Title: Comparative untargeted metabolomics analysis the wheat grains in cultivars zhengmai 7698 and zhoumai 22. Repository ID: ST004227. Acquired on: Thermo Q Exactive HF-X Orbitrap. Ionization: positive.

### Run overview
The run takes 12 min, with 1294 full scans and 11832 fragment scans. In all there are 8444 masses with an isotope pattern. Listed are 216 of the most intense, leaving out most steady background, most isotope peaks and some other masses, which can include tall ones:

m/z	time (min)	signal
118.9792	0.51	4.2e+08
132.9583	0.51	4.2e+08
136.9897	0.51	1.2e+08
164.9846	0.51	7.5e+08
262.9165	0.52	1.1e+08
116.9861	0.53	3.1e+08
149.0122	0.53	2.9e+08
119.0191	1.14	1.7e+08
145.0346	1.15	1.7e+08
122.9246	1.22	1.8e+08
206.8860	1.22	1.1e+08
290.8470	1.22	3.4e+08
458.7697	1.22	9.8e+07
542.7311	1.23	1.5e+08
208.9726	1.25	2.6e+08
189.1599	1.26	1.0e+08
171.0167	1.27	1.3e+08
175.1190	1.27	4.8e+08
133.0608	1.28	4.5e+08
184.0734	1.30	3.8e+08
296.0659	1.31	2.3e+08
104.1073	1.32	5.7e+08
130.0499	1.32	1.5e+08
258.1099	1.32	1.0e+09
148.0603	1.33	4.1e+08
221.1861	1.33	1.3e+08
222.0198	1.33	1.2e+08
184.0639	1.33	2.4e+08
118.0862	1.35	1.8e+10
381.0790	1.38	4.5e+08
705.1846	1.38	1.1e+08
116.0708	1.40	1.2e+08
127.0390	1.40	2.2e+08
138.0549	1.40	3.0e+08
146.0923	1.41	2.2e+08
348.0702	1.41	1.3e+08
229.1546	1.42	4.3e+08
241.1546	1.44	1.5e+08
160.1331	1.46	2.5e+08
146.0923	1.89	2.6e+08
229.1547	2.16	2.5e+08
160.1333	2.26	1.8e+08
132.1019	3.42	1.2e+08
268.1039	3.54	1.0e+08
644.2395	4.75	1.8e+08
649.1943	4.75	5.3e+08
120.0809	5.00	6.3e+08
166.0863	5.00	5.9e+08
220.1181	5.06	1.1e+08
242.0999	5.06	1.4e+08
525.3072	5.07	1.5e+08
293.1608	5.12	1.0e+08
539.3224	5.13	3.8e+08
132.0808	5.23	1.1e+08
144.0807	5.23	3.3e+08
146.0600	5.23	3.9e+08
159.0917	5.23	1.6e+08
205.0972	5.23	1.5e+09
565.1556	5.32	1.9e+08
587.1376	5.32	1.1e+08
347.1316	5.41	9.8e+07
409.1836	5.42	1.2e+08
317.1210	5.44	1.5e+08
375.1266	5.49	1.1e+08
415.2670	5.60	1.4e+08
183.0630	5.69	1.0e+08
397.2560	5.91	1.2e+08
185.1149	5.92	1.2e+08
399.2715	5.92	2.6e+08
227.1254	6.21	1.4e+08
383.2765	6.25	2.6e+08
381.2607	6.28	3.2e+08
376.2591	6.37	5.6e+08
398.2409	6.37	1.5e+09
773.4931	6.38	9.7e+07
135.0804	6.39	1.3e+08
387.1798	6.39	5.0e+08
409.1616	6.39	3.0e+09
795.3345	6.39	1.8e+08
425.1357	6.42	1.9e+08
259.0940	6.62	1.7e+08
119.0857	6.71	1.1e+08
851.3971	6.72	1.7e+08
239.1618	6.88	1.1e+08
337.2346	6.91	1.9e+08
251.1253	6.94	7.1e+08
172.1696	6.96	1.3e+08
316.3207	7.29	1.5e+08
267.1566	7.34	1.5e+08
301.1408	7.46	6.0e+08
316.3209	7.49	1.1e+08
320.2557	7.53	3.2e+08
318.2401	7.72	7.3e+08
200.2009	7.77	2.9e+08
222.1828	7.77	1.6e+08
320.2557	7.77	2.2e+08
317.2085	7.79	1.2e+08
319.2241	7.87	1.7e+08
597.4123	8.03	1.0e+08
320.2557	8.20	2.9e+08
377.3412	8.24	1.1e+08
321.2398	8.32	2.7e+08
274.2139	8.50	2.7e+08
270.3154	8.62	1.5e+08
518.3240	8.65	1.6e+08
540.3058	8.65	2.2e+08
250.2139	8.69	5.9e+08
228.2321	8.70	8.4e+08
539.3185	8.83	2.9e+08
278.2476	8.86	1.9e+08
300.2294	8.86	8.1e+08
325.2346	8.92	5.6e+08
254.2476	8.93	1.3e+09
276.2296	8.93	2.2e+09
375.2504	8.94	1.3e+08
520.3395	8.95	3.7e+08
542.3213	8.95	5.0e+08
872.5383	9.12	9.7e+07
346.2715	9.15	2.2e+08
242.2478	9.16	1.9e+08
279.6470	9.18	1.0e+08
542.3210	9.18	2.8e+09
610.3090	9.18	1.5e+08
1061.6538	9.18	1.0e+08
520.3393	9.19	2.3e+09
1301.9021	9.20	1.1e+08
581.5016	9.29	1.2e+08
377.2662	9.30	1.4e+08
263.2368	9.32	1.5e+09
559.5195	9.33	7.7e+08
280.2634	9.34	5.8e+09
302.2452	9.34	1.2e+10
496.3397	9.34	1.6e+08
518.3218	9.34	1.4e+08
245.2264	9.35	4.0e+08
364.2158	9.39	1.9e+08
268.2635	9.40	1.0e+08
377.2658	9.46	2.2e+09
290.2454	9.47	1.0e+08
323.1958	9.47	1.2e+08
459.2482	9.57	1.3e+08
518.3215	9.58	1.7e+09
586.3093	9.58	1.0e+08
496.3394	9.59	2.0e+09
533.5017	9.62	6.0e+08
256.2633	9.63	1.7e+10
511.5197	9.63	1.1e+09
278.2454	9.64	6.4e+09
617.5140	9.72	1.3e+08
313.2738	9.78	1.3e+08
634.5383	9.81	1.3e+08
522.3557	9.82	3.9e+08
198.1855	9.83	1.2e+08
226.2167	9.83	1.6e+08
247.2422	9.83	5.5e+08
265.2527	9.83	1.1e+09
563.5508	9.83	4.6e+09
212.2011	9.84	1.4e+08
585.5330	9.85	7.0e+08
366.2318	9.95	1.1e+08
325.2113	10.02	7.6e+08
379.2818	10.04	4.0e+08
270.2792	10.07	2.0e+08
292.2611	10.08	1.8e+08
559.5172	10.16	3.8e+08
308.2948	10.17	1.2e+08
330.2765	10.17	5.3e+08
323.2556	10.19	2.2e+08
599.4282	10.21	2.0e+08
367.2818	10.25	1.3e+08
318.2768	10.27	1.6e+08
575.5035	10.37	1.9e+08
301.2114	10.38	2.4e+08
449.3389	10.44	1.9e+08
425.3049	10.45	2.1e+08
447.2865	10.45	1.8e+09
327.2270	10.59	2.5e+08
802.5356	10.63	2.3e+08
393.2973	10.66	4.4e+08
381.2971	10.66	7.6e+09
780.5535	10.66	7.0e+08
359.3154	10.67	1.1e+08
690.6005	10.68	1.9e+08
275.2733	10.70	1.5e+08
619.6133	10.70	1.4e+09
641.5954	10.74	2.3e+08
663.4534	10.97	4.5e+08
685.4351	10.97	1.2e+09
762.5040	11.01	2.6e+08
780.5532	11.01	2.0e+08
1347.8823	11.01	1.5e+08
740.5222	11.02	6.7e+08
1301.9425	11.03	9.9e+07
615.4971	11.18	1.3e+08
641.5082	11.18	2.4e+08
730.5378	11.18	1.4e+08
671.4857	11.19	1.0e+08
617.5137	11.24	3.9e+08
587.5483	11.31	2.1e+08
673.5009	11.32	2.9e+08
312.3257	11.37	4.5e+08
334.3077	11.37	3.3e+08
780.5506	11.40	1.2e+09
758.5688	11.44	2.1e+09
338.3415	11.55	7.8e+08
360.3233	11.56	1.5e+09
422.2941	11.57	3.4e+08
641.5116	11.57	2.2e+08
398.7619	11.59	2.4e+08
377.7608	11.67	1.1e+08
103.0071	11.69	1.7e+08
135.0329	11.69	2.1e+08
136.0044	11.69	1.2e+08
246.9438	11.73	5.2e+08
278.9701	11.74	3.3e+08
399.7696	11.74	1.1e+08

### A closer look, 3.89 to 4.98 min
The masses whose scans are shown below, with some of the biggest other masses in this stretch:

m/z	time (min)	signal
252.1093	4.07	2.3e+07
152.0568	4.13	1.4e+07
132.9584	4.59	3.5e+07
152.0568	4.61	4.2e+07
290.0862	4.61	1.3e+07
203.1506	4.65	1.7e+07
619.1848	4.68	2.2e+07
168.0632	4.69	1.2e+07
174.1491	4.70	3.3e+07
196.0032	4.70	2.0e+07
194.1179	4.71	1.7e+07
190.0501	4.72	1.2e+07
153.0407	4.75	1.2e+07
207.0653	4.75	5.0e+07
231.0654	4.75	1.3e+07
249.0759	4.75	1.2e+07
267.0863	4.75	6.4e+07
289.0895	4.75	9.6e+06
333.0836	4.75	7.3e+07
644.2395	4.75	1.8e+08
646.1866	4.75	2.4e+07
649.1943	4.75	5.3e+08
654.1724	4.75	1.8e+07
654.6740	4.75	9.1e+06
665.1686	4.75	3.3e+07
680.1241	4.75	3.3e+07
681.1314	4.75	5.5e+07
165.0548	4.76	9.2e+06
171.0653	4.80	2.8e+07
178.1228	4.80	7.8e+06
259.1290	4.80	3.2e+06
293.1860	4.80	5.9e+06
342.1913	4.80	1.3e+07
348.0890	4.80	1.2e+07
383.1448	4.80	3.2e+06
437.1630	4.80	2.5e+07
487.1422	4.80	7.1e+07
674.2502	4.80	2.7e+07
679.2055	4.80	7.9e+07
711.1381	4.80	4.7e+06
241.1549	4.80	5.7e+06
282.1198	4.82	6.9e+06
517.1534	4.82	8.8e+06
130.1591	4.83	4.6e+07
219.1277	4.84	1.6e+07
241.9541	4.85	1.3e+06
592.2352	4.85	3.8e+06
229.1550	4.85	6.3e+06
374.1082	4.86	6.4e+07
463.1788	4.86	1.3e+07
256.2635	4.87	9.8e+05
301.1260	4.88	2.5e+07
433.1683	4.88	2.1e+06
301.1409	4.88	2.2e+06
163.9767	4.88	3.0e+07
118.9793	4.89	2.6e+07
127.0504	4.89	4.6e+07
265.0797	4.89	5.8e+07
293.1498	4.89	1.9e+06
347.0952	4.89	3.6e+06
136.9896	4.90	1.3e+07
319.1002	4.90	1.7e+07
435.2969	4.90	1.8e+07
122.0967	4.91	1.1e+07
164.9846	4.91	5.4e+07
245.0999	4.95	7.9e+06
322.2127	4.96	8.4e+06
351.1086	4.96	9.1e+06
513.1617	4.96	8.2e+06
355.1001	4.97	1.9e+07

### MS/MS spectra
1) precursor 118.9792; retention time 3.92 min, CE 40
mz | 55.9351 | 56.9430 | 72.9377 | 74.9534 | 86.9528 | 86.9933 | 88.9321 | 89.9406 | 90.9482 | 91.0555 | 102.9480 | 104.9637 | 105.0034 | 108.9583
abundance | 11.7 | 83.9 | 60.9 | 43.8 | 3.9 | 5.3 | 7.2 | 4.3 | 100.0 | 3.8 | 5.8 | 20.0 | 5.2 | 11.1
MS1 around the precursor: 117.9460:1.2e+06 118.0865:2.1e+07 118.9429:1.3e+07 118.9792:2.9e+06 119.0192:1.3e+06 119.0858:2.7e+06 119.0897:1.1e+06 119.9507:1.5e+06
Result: Likely inorganic or metal-containing ion. The spectrum may be mixed.

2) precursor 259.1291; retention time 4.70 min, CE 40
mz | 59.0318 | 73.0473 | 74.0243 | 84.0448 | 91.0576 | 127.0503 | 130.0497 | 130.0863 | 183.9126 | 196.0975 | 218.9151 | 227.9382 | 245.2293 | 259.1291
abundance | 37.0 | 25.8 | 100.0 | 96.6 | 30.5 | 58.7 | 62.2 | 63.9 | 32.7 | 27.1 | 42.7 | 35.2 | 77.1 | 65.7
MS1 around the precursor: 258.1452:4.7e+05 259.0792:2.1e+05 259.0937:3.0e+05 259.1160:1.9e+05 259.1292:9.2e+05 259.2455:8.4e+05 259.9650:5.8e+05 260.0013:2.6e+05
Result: C11H19N2O5+; most likely C11H18N2O5 as [M+H]+. No structure assigned. The spectrum may be mixed.

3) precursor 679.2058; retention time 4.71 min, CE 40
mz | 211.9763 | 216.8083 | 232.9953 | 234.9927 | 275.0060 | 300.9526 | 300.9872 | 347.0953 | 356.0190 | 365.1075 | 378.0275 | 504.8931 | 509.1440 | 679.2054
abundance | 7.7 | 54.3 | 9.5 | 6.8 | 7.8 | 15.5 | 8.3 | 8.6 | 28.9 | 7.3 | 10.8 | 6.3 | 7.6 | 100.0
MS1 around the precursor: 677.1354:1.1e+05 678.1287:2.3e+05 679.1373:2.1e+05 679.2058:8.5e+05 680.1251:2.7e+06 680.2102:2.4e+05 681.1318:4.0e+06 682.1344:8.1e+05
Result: The ion is C26H40NaO19+. This scan alone may not settle the call.

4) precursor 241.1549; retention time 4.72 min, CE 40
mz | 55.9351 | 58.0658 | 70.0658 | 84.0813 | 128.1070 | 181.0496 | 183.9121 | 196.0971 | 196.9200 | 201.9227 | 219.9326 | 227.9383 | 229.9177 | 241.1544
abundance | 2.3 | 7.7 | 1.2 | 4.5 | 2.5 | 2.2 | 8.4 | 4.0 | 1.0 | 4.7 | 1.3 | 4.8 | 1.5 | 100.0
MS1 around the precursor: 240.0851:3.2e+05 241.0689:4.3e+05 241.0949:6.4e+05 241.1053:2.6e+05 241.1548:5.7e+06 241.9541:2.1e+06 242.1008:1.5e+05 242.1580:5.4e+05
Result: Tentative composition C12H21N2O3+.

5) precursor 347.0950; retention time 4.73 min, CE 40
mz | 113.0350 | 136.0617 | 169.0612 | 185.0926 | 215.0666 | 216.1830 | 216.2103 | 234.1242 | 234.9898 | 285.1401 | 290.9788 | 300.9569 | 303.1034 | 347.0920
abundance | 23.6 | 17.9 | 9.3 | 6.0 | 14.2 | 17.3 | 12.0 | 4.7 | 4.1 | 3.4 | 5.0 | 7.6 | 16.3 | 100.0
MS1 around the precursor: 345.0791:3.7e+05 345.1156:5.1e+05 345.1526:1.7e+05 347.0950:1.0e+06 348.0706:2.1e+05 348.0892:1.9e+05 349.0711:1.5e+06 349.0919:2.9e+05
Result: Low-mass fragments fit 169.0612 C7H9N2O3+, 113.0350 C4H5N2O2+.

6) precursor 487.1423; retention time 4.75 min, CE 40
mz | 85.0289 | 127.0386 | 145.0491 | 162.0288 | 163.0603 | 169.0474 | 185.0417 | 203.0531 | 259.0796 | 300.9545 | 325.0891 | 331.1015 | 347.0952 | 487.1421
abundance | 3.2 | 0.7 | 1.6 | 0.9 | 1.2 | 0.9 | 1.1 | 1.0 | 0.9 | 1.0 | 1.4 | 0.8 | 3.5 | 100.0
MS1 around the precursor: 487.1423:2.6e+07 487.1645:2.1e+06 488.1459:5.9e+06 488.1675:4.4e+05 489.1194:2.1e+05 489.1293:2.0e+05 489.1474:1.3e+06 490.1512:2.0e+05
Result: C19H28NaO13+; most likely C19H28O13 as [M+Na]+. No structure assigned.
Assigned peaks: m/z 85.0289 C4H5O2+; m/z 127.0386 C6H7O3+; m/z 145.0491 C6H9O4+; m/z 162.0288 C7H7NaO3+•; m/z 163.0603 C6H11O5+; m/z 169.0474 C6H10NaO4+; m/z 185.0417 C6H10NaO5+; m/z 203.0531 C6H12NaO6+; m/z 259.0796 C9H16NaO7+; m/z 325.0891 C13H18NaO8+; m/z 331.1015 C12H20NaO9+; m/z 347.0952 C12H20NaO10+; m/z 487.1421 precursor

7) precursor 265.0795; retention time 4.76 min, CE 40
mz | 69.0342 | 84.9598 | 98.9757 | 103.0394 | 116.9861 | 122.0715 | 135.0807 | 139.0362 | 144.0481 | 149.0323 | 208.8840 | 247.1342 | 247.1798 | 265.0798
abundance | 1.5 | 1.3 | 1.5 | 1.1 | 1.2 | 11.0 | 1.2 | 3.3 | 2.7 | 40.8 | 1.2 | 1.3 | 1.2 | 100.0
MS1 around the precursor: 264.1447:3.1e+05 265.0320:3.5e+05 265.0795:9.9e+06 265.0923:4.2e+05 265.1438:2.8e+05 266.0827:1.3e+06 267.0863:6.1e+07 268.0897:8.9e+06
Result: [M+Na]+ of C10H14N2O5, probably Thymidine, Cc1cn(C2CC(O)C(CO)O2)c(=O)[nH]c1=O.
Assigned peaks: m/z 149.0323 C5H6N2NaO2+; m/z 265.0798 precursor
Possible structures for C10H14N2O5 [M+Na]+ (probability): Thymidine, Cc1cn(C2CC(O)C(CO)O2)c(=O)[nH]c1=O: 73%; not listed: 27%

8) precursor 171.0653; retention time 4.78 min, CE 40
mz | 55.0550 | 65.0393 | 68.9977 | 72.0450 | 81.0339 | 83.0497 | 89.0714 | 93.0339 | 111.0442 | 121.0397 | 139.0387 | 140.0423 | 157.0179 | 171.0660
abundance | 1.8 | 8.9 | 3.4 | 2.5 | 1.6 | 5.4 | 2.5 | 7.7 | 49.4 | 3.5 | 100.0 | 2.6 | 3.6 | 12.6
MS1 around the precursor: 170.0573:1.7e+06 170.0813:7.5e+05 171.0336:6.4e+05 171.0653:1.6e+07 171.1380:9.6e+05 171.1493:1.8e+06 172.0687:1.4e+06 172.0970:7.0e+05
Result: The ion is C8H11O4+.
Assigned peaks: m/z 65.0393 C5H5+; m/z 83.0497 C5H7O+; m/z 93.0339 C6H5O+; m/z 111.0442 C6H7O2+; m/z 139.0387 C7H7O3+; m/z 171.0660 precursor

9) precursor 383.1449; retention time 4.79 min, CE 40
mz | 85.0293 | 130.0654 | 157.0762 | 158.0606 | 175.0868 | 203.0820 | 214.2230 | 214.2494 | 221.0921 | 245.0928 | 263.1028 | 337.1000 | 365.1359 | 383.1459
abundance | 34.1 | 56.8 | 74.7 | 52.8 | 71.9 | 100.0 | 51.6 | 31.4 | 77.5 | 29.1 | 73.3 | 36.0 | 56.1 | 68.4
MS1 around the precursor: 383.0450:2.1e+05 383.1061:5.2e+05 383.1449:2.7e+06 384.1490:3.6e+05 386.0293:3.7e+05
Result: C17H23N2O8+; most likely C17H22N2O8 as [M+H]+. No structure assigned.
Assigned peaks: m/z 85.0293 C4H5O2+; m/z 130.0654 C9H8N+; m/z 157.0762 C10H9N2+; m/z 158.0606 C10H8NO+; m/z 175.0868 C10H11N2O+; m/z 203.0820 C11H11N2O2+; m/z 221.0921 C11H13N2O3+; m/z 245.0928 C13H13N2O3+; m/z 263.1028 C13H15N2O4+; m/z 365.1359 C17H21N2O7+; m/z 383.1459 precursor

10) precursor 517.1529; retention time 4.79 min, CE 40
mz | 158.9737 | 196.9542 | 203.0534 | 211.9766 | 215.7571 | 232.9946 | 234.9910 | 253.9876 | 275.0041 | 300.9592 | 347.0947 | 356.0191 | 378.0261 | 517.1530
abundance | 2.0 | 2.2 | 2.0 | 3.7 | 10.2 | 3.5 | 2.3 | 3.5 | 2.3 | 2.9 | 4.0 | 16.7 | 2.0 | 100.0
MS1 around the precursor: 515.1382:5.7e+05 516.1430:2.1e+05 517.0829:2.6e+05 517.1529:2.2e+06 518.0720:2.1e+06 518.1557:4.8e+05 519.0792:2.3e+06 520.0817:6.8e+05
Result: The ion is C20H30NaO14+.

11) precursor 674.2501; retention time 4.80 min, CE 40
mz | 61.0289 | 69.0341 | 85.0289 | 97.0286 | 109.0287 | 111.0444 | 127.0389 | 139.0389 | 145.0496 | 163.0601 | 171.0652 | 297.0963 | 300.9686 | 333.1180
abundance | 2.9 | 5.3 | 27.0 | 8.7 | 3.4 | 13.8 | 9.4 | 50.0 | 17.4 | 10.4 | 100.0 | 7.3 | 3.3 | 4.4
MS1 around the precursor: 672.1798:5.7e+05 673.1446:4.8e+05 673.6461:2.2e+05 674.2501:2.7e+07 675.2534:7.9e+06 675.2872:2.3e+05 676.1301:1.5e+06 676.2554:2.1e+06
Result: The ion is C26H44NO19+.
Assigned peaks: m/z 69.0341 C4H5O+; m/z 85.0289 C4H5O2+; m/z 97.0286 C5H5O2+; m/z 111.0444 C6H7O2+; m/z 127.0389 C6H7O3+; m/z 139.0389 C7H7O3+; m/z 145.0496 C6H9O4+; m/z 163.0601 C6H11O5+; m/z 171.0652 C8H11O4+; m/z 333.1180 C14H21O9+

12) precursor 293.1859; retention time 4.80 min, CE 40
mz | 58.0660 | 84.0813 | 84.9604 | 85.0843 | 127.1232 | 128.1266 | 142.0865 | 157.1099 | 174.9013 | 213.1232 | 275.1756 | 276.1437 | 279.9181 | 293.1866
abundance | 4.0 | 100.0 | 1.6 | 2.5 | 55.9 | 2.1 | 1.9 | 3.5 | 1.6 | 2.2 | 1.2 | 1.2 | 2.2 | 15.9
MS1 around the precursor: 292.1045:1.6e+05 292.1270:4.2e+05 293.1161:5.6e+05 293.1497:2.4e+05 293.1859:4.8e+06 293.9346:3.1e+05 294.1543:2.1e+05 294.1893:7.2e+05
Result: C16H25N2O3+; most likely C16H24N2O3 as [M+H]+. No structure assigned.
Assigned peaks: m/z 84.0813 C5H10N+; m/z 127.1232 C7H15N2+; m/z 293.1866 precursor

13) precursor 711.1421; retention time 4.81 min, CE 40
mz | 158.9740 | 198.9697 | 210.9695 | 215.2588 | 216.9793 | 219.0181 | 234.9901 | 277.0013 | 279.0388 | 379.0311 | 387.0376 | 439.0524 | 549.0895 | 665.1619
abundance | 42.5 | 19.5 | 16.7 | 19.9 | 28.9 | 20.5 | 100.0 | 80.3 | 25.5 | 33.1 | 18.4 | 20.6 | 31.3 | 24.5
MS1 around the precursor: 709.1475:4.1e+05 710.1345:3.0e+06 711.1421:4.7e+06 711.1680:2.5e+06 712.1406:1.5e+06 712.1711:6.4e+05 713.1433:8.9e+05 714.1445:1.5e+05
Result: Precursor loses C6H10O5 to 549.0895, C12H20O10 to 387.0376.

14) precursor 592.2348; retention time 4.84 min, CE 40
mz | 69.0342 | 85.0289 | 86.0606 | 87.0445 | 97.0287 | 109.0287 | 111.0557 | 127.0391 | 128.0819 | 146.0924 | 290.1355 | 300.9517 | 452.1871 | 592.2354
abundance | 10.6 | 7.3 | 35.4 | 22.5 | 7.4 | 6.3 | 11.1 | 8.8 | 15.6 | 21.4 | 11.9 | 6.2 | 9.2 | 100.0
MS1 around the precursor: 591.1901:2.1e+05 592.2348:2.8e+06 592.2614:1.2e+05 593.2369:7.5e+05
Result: C24H38N3O14+; most likely C24H37N3O14 as [M+H]+. No structure assigned.
Assigned peaks: m/z 69.0342 C4H5O+; m/z 85.0289 C4H5O2+; m/z 86.0606 C4H8NO+; m/z 87.0445 C4H7O2+; m/z 97.0287 C5H5O2+; m/z 109.0287 C6H5O2+; m/z 111.0557 C5H7N2O+; m/z 127.0391 C6H7O3+; m/z 128.0819 C5H10N3O+; m/z 146.0924 C5H12N3O2+; m/z 290.1355 C11H20N3O6+; m/z 452.1871 C17H30N3O11+; m/z 592.2354 precursor

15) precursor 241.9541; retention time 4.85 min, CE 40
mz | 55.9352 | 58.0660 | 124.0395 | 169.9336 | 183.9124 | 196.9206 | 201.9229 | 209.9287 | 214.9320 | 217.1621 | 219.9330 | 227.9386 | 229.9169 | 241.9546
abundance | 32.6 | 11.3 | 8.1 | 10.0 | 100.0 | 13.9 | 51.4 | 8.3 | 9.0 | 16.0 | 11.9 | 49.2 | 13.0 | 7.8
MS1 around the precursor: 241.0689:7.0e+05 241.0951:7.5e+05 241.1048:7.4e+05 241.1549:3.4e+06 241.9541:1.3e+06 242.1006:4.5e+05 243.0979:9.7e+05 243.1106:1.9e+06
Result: Likely inorganic or metal-containing ion.

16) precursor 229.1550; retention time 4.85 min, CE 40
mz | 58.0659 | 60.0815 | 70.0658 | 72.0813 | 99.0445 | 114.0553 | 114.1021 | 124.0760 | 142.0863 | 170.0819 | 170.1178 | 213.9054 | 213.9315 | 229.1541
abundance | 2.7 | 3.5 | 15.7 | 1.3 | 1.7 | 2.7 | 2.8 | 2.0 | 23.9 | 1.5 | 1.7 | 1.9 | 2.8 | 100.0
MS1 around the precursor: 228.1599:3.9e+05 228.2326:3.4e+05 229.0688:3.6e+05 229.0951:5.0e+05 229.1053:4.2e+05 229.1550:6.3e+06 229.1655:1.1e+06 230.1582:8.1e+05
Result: Tentatively Tmap, CC(C(=O)N1CCCC1C(=O)[O-])[N+](C)(C)C (C11H21N2O3, [M]+).
Assigned peaks: m/z 58.0659 C3H8N+; m/z 60.0815 C3H10N+; m/z 70.0658 C4H8N+; m/z 72.0813 C4H10N+; m/z 99.0445 C5H7O2+; m/z 114.0553 C5H8NO2+; m/z 124.0760 C7H10NO+; m/z 142.0863 C7H12NO2+; m/z 170.0819 C8H12NO3+; m/z 170.1178 C9H16NO2+; m/z 229.1541 precursor
Possible structures for C11H20N2O3 [M]+ (probability): Tmap, CC(C(=O)N1CCCC1C(=O)[O-])[N+](C)(C)C: 68%; not listed: 32%

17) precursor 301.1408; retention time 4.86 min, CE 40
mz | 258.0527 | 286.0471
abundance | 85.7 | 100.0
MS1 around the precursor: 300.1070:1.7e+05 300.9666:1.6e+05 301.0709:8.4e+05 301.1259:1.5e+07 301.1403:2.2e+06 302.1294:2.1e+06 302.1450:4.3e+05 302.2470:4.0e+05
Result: The ion is C16H22NaO4+. This ion alone may not settle the call. The spectrum may be mixed.

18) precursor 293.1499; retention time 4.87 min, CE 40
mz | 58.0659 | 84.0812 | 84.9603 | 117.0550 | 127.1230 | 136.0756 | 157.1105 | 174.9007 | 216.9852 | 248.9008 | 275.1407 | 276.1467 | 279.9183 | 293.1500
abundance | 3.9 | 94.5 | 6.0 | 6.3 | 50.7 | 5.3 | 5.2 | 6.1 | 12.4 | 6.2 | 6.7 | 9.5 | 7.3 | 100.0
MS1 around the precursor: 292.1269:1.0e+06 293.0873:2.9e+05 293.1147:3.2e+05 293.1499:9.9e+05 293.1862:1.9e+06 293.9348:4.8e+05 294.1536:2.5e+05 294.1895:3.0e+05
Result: Formula candidates: C15H21N2O4+, score 0.91. If right, neutral C15H20N2O4, [M+H]+. Assuming C15H21N2O4+: peaks explained: 275.1407 C15H19N2O3+, 136.0756 C8H10NO+, 127.1230 C7H15N2+, 117.0550 C5H9O3+, 84.0812 C5H10N+, 58.0659 C3H8N+. The spectrum may be mixed.

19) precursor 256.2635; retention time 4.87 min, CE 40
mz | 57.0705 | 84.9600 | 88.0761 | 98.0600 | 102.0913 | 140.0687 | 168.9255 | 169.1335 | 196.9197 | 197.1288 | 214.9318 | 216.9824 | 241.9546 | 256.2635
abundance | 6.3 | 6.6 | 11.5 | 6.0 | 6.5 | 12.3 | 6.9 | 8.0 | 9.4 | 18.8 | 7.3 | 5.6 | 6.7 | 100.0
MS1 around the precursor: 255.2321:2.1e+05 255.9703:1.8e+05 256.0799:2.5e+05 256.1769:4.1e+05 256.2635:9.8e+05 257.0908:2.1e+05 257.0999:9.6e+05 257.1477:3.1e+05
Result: C16H34NO+; most likely C16H33NO as [M+H]+. No structure assigned. The spectrum may be mixed.

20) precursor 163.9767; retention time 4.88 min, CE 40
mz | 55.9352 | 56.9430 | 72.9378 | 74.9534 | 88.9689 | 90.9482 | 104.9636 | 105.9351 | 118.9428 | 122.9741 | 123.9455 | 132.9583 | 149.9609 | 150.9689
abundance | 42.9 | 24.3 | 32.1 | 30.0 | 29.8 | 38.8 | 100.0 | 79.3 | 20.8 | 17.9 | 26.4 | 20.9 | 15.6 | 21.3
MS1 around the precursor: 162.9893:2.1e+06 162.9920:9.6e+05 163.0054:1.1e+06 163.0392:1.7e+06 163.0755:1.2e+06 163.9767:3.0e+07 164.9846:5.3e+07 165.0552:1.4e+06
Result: Likely inorganic or metal-containing ion.

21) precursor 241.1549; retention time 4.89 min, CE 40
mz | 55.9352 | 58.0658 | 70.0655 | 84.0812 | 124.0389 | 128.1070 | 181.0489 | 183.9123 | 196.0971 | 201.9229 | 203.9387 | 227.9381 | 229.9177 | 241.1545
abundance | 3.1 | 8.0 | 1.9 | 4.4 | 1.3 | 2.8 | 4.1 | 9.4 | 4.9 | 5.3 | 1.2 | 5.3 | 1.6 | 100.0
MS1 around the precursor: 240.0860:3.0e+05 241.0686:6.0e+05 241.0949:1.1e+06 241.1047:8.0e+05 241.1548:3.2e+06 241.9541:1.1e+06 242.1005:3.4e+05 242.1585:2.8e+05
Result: Tentative composition C12H21N2O3+.

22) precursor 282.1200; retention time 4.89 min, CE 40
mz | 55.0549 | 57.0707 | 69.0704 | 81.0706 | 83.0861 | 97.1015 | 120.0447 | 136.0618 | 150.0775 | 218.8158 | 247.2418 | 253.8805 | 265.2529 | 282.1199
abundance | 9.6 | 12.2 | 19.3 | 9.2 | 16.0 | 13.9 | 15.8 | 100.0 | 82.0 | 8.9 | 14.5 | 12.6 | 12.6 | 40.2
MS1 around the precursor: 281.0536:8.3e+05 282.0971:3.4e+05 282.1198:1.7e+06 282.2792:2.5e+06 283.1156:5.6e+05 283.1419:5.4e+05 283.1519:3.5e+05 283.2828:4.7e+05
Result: The ion is C11H16N5O4+.
Assigned peaks: m/z 55.0549 C4H7+; m/z 57.0707 C4H9+; m/z 69.0704 C5H9+; m/z 81.0706 C6H9+; m/z 83.0861 C6H11+; m/z 97.1015 C7H13+; m/z 120.0447 C7H6NO+; m/z 136.0618 C5H6N5+; m/z 150.0775 C6H8N5+; m/z 282.1199 precursor

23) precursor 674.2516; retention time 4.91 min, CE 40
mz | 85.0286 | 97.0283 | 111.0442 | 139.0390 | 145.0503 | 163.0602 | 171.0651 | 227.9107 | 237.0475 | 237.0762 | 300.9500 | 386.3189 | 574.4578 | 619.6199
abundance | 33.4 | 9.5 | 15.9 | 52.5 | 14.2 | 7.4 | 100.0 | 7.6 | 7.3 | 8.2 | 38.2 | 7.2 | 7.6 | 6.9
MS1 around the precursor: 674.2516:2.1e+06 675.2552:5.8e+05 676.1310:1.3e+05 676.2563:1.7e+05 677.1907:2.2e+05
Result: C26H44NO19+; most likely C26H40O19 as [M+NH4]+. No structure assigned.
Assigned peaks: m/z 85.0286 C4H5O2+; m/z 97.0283 C5H5O2+; m/z 111.0442 C6H7O2+; m/z 139.0390 C7H7O3+; m/z 145.0503 C6H9O4+; m/z 163.0602 C6H11O5+; m/z 171.0651 C8H11O4+; m/z 237.0762 C12H13O5+

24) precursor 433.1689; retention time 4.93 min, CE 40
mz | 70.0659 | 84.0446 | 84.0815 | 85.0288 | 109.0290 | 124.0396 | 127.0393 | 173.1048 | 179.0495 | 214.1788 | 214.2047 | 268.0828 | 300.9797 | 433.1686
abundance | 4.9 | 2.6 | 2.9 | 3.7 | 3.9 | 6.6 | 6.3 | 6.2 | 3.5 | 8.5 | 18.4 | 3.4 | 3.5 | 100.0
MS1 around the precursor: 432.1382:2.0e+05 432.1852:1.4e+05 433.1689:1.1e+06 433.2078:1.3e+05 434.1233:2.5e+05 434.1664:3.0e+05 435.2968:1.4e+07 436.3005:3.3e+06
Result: Low-mass fragments fit 127.0393 C6H7O3+, 124.0396 C6H6NO2+, 109.0290 C6H5O2+, 85.0288 C4H5O2+, 84.0815 C5H10N+, 84.0446 C4H6NO+, 70.0659 C4H8N+. Commonly read as 84.0815 (lysine or pipecolate immonium), 70.0659 (proline immonium), though other structures fit.

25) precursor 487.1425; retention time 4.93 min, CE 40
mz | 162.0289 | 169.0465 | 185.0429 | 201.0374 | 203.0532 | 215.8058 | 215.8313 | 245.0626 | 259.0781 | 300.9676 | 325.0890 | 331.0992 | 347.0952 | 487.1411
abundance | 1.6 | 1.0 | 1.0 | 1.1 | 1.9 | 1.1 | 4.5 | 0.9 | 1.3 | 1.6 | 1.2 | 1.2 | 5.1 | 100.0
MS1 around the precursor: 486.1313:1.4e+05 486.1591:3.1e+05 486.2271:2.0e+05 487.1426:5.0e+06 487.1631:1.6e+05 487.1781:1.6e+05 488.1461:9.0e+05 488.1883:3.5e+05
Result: Precursor loses C6H10O5 to 325.0890.

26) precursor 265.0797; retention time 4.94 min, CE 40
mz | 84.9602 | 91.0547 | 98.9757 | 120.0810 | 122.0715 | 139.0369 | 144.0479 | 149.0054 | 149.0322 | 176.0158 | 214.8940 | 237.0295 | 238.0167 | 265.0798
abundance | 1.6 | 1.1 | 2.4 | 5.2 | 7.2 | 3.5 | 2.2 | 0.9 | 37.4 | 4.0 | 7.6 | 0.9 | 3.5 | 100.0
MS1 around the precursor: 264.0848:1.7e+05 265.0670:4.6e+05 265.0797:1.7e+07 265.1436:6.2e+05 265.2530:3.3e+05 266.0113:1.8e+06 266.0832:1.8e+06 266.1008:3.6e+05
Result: Tentatively Thymidine, Cc1cn(C2CC(O)C(CO)O2)c(=O)[nH]c1=O (C10H14N2O5, [M+Na]+). Likely class: Pyrimidine nucleosides.
Assigned peaks: m/z 120.0810 C8H10N+; m/z 139.0369 C5H8NaO3+; m/z 149.0322 C5H6N2NaO2+; m/z 265.0798 precursor
Possible structures for C10H14N2O5 [M+Na]+ (probability): Thymidine, Cc1cn(C2CC(O)C(CO)O2)c(=O)[nH]c1=O: 51%; Cc1cn(C2OCC(O)C2CO)c(=O)nc1O: 4%; not listed: 45%

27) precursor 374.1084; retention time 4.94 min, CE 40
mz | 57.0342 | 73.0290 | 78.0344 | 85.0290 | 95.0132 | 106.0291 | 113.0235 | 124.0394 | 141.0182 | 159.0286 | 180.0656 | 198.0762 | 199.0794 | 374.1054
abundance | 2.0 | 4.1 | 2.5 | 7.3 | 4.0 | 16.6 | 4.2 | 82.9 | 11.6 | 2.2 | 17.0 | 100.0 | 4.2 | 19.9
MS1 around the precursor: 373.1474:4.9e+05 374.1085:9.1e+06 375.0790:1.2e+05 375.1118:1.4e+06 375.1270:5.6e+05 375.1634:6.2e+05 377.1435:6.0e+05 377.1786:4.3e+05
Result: The ion is C15H20NO10+.
Assigned peaks: m/z 73.0290 C3H5O2+; m/z 85.0290 C4H5O2+; m/z 106.0291 C6H4NO+; m/z 113.0235 C5H5O3+; m/z 124.0394 C6H6NO2+; m/z 141.0182 C6H5O4+; m/z 180.0656 C9H10NO3+; m/z 198.0762 C9H12NO4+; m/z 374.1054 precursor

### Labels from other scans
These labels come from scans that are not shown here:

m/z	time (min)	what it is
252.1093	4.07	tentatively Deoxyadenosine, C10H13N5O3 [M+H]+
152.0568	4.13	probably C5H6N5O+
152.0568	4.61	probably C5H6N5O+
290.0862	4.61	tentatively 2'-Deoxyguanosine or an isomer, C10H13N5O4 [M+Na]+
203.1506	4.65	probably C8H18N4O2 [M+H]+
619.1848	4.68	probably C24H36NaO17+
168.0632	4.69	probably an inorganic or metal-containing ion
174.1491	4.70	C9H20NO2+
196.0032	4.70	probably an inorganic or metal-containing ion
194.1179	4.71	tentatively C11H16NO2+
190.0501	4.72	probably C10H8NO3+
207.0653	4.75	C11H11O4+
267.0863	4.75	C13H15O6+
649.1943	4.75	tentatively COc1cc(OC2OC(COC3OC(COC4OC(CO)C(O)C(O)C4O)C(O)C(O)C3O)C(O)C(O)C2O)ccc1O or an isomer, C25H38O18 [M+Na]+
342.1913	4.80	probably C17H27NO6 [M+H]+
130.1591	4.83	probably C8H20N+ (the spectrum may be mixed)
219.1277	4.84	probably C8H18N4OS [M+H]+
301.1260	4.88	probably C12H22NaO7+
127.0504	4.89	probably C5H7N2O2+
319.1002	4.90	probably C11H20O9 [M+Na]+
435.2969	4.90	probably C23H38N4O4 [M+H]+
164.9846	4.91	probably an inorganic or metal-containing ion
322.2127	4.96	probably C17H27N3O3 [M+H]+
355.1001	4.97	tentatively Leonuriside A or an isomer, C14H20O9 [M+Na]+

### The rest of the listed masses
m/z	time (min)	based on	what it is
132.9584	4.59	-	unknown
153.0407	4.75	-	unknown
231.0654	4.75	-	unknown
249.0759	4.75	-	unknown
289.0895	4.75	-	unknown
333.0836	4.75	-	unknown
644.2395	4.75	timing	probably [M+NH4]+ of the molecule that gives 649.1943 (C25H38O18)
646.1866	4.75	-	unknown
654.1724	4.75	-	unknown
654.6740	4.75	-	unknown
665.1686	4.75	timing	probably [M+K]+ of the molecule that gives 649.1943 (C25H38O18)
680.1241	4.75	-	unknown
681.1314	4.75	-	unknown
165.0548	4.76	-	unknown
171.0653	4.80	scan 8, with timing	C8H11O4+, probably an in-source fragment of the molecule that gives 674.2502 (C26H40O19)
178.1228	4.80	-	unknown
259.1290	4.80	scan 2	probably C11H18N2O5 [M+H]+ (the spectrum may be mixed)
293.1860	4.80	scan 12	probably C16H24N2O3 [M+H]+
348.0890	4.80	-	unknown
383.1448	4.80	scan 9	probably C17H22N2O8 [M+H]+
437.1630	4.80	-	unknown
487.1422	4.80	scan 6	probably C19H28O13 [M+Na]+
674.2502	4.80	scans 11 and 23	probably C26H40O19 [M+NH4]+
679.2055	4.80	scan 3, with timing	probably [M+Na]+ of the molecule that gives 674.2502 (C26H40O19)
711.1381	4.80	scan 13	unknown
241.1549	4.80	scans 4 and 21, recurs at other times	tentatively C12H21N2O3+ (perhaps background, or a peak's tail)
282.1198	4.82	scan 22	C11H16N5O4+
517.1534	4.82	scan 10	probably C20H30NaO14+
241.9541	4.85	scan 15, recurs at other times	probably an inorganic or metal-containing ion (perhaps background, or a peak's tail)
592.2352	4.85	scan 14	probably C24H37N3O14 [M+H]+
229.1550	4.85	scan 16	tentatively Tmap, C11H21N2O3 [M]+
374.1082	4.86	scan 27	C15H20NO10+
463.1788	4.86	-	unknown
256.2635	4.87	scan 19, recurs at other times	probably C16H33NO [M+H]+ (the spectrum may be mixed) (perhaps background, or a peak's tail)
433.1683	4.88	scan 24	unknown
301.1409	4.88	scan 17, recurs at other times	probably C16H22NaO4+ (the spectrum may be mixed) (perhaps background, or a peak's tail)
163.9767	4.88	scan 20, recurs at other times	probably an inorganic or metal-containing ion (perhaps background, or a peak's tail)
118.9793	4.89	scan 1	probably an inorganic or metal-containing ion
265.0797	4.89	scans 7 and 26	likely Thymidine, C10H14N2O5 [M+Na]+
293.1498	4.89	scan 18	unknown
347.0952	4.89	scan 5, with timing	probably an in-source fragment of the molecule that gives 517.1534 (C20H30NaO14+)
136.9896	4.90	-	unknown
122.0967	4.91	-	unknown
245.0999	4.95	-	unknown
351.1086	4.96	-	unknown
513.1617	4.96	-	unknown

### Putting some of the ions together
- At 4.75 min, 3 masses probably come from one molecule, tentatively COc1cc(OC2OC(COC3OC(COC4OC(CO)C(O)C(O)C4O)C(O)C(O)C3O)C(O)C(O)C2O)ccc1O or an isomer (C25H38O18): 649.1943 [M+Na]+, 644.2395 [M+NH4]+ and 665.1686 [M+K]+.
- At 4.80 min, 3 masses probably come from one molecule, C26H40O19: 674.2502 [M+NH4]+, 679.2055 [M+Na]+ and 171.0653 fragment.